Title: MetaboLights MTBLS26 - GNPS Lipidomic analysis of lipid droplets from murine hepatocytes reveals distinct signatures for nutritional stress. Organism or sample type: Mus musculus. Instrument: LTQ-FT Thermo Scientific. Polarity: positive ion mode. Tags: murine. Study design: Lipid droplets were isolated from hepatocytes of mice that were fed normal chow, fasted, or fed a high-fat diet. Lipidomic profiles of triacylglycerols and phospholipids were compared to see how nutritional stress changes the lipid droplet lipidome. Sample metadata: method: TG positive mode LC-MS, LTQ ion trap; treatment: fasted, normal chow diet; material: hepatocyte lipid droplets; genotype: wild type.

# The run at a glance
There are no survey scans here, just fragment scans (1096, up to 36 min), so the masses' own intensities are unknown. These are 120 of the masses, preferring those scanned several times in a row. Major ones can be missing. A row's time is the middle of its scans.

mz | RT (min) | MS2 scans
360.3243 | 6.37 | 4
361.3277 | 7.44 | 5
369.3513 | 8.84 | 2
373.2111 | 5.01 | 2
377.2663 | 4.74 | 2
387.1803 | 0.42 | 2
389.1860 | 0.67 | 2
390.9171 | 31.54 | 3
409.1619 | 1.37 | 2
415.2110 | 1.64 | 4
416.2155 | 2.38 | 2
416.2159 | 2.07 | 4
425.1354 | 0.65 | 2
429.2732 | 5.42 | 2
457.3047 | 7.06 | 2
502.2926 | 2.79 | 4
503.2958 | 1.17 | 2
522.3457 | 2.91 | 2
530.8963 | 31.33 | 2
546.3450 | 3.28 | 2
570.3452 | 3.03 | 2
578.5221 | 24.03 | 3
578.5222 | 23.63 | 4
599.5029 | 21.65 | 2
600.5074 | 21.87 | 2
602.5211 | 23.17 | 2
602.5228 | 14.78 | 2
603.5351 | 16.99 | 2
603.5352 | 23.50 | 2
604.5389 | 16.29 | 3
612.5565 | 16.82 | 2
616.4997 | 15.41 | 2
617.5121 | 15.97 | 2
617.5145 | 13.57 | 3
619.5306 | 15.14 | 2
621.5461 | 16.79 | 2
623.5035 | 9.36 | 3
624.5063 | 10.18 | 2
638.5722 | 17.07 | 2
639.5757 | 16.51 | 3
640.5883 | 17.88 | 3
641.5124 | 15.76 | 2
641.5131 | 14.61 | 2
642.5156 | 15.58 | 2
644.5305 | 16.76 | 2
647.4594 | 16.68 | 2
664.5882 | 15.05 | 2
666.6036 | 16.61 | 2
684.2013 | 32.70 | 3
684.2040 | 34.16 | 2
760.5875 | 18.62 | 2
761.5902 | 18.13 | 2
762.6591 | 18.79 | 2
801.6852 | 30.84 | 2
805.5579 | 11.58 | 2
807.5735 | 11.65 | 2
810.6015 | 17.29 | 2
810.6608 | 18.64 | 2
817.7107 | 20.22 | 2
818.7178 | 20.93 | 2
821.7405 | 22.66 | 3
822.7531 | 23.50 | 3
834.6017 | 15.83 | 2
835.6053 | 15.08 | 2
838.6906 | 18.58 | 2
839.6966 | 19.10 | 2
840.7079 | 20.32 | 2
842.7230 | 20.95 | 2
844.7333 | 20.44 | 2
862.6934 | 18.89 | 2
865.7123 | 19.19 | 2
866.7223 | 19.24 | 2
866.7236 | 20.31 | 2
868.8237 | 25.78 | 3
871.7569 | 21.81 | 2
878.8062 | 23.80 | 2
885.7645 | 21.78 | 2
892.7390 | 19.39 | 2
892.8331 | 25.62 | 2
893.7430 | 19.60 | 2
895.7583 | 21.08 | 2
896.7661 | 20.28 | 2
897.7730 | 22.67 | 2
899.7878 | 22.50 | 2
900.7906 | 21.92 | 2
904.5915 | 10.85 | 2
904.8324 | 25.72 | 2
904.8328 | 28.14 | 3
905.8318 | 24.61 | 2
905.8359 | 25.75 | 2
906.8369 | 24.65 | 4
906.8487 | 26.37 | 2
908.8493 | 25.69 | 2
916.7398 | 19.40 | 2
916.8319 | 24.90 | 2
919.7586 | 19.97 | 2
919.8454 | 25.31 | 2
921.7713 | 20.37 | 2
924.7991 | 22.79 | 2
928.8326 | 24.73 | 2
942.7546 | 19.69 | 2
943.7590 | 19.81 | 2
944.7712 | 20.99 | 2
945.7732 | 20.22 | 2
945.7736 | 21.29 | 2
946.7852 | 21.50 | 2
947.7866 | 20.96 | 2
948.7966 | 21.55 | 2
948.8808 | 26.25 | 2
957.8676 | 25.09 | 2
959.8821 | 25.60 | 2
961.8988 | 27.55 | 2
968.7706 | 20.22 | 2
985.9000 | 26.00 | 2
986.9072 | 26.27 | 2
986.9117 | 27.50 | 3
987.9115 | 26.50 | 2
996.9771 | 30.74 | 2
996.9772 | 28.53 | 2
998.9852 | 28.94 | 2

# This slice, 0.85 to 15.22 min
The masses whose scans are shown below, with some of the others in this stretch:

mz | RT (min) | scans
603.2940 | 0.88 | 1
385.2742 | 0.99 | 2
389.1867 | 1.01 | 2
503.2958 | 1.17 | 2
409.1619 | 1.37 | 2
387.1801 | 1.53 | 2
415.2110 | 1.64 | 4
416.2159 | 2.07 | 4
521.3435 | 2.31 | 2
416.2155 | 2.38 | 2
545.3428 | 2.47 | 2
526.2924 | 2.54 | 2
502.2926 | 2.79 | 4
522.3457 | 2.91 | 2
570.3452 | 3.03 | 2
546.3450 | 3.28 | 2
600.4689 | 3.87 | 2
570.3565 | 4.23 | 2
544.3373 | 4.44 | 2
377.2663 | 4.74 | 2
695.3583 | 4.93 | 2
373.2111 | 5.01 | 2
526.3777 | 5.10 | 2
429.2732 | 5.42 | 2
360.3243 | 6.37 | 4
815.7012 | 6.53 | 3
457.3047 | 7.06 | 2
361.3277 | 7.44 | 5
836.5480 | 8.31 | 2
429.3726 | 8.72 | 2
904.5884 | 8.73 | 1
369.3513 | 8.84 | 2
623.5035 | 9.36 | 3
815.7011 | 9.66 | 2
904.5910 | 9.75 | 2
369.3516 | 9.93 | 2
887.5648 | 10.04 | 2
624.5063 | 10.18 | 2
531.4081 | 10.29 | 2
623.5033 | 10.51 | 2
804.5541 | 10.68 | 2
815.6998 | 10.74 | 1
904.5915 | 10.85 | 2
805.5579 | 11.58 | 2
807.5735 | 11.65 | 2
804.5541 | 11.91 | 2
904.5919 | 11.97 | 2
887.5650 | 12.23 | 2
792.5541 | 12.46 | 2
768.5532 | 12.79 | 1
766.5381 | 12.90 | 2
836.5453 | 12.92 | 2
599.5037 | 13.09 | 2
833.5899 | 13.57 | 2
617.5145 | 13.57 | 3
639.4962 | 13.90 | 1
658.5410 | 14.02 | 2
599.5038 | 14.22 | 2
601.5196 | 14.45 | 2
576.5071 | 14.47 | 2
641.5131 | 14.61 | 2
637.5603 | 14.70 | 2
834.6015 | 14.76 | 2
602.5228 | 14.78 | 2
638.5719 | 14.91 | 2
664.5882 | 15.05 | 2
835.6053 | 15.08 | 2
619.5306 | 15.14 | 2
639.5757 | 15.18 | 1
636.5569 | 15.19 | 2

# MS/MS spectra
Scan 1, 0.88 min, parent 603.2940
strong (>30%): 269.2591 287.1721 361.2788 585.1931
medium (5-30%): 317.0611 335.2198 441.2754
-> Best ion formula, uncertain: C29H48O11P+. Much of the strong signal is not assigned to this ion.

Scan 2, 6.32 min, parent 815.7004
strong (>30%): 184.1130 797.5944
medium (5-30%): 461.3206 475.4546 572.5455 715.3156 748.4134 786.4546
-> Best ion formula, uncertain: C47H96N2O6P+. Much of the strong signal is not assigned to this ion.

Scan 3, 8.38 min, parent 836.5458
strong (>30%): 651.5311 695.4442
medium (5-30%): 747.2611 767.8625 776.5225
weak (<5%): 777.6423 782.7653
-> Best ion formula, uncertain: C46H79NO10P+.

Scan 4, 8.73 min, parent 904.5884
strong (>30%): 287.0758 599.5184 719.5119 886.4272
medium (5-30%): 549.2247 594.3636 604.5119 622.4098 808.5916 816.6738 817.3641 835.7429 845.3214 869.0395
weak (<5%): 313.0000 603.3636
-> A weak lead: PI 38:4, C47H83O13P, [M+NH4]+. Estimated probability 0.57.
Fragment ions:
  m/z 287.0758 C12H15O8+
  m/z 599.5184 C36H72O4P+
  m/z 603.3636 C31H56O9P+
  m/z 622.4098 C31H61NO9P+

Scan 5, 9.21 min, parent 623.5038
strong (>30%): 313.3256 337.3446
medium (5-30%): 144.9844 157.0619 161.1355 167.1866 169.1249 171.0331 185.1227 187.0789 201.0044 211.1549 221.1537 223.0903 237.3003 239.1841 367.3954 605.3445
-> Best ion formula, uncertain: C41H67O4+. This scan alone may not settle the call. Much of the strong signal is not assigned to this ion.

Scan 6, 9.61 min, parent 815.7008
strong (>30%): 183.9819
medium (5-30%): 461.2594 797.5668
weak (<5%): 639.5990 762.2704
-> Best ion formula, uncertain: C47H96N2O6P+. Much of the strong signal is not assigned to this ion.

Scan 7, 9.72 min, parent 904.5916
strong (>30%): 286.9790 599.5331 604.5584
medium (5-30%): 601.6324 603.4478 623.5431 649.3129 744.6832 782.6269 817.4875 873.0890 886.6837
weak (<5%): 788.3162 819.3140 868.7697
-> Best ion formula, uncertain: C47H87NO13P+. Estimated probability 0.51.
Fragment ions:
  m/z 286.9790 C6H8O11P+
  m/z 601.6324 C42H81O+
  m/z 817.4875 C42H74O13P+ (C5H13N lost)

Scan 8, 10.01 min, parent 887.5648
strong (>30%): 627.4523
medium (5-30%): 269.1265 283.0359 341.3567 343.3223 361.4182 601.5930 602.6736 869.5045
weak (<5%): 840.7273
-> A weak lead: PI 38:4, C47H83O13P, [M+H]+. This scan alone may not settle the call. Estimated probability 0.68.
Fragment ions:
  m/z 283.0359 C12H12O6P+
  m/z 343.3223 C21H43O3+
  m/z 601.5930 C41H77O2+
  m/z 627.4523 C35H63O9+

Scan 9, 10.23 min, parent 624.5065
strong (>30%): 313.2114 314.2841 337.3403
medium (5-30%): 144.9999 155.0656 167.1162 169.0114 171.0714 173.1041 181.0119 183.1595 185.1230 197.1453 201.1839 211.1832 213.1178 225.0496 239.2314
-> Best ion formula, uncertain: C41H67O4+. What was isolated is the M+1 isotope of that ion.

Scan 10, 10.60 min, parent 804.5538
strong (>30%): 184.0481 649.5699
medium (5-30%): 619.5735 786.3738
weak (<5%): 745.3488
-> Best ion formula, uncertain: C46H79NO8P+. This scan alone may not settle the call. Estimated probability 0.73.

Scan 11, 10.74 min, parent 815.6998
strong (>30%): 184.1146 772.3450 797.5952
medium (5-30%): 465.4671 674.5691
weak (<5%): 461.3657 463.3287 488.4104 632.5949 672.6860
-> Best ion formula, uncertain: C47H96N2O6P+. Much of the strong signal is not assigned to this ion.

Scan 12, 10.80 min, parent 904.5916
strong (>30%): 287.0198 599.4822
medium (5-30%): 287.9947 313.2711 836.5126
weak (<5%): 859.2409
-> Probably PI 38:4, C47H83O13P, as [M+NH4]+. Estimated probability 0.74.
Fragment ions:
  m/z 313.2711 C19H37O3+

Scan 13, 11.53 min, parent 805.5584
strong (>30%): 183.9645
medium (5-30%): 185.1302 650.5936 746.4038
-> A weak lead: PC 38:7, C46H78NO8P, [M+H]+. What was isolated is the M+1 isotope of that ion. Estimated probability 0.56.

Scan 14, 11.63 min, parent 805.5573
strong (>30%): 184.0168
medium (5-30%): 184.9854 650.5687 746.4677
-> A weak lead: PC 38:7, C46H78NO8P, [M+H]+. What was isolated is the M+1 isotope of that ion. Estimated probability 0.54.

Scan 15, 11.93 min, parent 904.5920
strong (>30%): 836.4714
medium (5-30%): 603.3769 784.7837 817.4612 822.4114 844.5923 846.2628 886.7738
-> Best ion formula, uncertain: C47H87NO13P+. Much of the strong signal is not assigned to this ion.

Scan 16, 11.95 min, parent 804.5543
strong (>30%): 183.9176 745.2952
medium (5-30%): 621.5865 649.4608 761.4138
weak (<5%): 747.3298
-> Best ion formula, uncertain: C46H79NO8P+. Much of the strong signal is not assigned to this ion.

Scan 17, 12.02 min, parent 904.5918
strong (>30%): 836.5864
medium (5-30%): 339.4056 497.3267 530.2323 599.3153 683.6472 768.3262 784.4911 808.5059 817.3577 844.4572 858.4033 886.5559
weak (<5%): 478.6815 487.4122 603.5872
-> Best ion formula, uncertain: C47H87NO13P+.

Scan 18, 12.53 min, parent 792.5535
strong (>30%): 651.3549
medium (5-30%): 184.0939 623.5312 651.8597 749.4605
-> Best ion formula, uncertain: C45H79NO8P+. This scan alone may not settle the call. Much of the strong signal is not assigned to this ion.

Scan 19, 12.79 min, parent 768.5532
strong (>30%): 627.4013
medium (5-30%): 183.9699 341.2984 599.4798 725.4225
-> Best ion formula, uncertain: C43H79NO8P+. Estimated probability 0.69.
Fragment ions:
  m/z 627.4013 C34H60O8P+

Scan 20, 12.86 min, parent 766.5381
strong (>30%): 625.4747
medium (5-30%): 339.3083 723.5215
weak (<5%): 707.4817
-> Best ion formula, uncertain: C43H77NO8P+. This scan alone may not settle the call. Estimated probability 0.73.

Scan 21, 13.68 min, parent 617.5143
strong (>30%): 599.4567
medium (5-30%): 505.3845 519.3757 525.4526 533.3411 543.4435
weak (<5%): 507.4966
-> Best ion formula, uncertain: C39H69O5+. Much of the strong signal is not assigned to this ion.

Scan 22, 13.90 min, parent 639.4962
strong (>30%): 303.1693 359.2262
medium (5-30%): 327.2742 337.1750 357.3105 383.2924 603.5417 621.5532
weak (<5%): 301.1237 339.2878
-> Best ion formula, uncertain: C41H67O5+. Another ion of the same compound would help confirm this. Much of the strong signal is not assigned to this ion.

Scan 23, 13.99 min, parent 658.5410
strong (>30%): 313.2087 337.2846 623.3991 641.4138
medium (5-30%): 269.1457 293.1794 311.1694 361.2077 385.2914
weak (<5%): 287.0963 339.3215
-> Best ion formula, uncertain: C39H73NNaO5+. Another ion of the same compound would help confirm this. Much of the strong signal is not assigned to this ion.

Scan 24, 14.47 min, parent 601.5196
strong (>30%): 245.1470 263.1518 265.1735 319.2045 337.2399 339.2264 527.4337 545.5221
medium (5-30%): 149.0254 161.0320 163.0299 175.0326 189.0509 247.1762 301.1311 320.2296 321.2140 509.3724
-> Best ion formula, uncertain: C39H69O4+. This scan alone may not settle the call. Much of the strong signal is not assigned to this ion.

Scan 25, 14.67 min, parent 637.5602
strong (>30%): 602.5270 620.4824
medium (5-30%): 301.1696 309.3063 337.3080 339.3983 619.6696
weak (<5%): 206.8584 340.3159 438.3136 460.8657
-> Best ion formula, uncertain: C39H74NO5+. What was isolated is the M+1 isotope of that ion. Estimated probability 0.54.

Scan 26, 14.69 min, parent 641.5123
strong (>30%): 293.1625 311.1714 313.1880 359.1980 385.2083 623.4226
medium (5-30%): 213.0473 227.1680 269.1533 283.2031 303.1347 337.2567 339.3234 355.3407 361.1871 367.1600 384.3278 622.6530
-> Best ion formula, uncertain: C39H70NaO5+. Another ion of the same compound would help confirm this. Much of the strong signal is not assigned to this ion.

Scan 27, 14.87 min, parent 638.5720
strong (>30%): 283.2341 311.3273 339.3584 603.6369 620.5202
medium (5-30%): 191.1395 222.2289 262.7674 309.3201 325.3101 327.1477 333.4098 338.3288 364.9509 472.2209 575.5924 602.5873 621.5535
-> Best ion formula, uncertain: C39H76NO5+. This scan alone may not settle the call. Much of the strong signal is not assigned to this ion.

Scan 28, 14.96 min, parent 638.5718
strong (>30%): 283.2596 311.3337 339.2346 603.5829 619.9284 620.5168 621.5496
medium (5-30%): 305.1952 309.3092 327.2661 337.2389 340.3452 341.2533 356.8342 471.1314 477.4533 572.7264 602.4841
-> Best ion formula, uncertain: C39H76NO5+. Much of the strong signal is not assigned to this ion.

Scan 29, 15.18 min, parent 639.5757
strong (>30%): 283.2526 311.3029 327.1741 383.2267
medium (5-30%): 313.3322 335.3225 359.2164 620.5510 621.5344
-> Best ion formula, uncertain: C39H76NO5+. What was isolated is the M+1 isotope of that ion.

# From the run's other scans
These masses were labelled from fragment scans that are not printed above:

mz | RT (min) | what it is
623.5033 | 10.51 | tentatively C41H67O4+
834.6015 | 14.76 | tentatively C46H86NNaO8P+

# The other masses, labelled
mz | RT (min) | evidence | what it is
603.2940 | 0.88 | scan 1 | tentatively C29H48O11P+ (the spectrum may be mixed)
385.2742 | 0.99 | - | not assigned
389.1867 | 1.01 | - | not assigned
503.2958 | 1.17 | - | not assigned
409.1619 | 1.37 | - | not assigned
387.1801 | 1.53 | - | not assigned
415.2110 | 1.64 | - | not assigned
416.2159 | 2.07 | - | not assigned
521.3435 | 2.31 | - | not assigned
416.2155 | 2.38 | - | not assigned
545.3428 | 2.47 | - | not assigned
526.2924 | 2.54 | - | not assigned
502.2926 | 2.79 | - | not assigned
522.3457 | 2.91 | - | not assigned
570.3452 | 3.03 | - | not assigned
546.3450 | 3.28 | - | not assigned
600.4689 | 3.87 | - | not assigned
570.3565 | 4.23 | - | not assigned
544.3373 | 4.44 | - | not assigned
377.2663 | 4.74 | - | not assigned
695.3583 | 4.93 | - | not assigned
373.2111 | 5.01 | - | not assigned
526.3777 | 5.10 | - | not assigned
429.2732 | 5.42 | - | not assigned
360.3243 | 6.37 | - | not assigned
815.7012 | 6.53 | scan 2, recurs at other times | tentatively C47H96N2O6P+ (the spectrum may be mixed) (perhaps background, or a peak's tail)
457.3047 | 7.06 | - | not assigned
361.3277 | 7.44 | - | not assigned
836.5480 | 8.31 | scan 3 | tentatively C46H79NO10P+
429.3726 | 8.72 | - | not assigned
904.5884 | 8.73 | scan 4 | tentatively PI 38:4, C47H83O13P [M+NH4]+
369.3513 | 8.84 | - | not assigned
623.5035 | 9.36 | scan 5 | tentatively C41H67O4+ (the spectrum may be mixed)
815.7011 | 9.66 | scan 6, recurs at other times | tentatively C47H96N2O6P+ (the spectrum may be mixed) (perhaps background, or a peak's tail)
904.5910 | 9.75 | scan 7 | tentatively C47H87NO13P+
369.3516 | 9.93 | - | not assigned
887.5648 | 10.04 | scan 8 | tentatively PI 38:4, C47H83O13P [M+H]+
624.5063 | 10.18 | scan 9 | perhaps an isotope peak of C41H67O4+
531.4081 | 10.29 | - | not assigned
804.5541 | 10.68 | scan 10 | tentatively C46H79NO8P+
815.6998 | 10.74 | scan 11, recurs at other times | tentatively C47H96N2O6P+ (the spectrum may be mixed) (perhaps background, or a peak's tail)
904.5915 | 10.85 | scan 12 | likely PI 38:4, C47H83O13P [M+NH4]+
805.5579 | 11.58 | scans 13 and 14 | perhaps an isotope peak of C46H79NO8P+
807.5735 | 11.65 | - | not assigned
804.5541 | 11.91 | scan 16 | tentatively C46H79NO8P+ (the spectrum may be mixed)
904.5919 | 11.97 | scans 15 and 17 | tentatively C47H87NO13P+ (the spectrum may be mixed)
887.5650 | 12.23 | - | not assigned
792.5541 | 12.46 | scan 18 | tentatively C45H79NO8P+ (the spectrum may be mixed)
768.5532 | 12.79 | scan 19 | tentatively C43H79NO8P+
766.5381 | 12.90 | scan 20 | tentatively C43H77NO8P+
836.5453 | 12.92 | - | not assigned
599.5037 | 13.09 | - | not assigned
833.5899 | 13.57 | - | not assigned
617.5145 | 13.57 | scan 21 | tentatively C39H69O5+ (the spectrum may be mixed)
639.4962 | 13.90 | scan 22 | tentatively C41H67O5+ (the spectrum may be mixed)
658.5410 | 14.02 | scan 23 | tentatively C39H73NNaO5+ (the spectrum may be mixed)
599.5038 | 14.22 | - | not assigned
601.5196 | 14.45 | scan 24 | tentatively C39H69O4+ (the spectrum may be mixed)
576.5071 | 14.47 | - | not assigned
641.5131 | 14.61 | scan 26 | tentatively C39H70NaO5+ (the spectrum may be mixed)
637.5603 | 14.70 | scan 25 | perhaps an isotope peak of C39H74NO5+
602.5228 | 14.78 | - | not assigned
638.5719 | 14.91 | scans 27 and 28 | tentatively C39H76NO5+ (the spectrum may be mixed)
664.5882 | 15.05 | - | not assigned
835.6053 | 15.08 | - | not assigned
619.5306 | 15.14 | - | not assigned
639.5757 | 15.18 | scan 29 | perhaps an isotope peak of C39H76NO5+
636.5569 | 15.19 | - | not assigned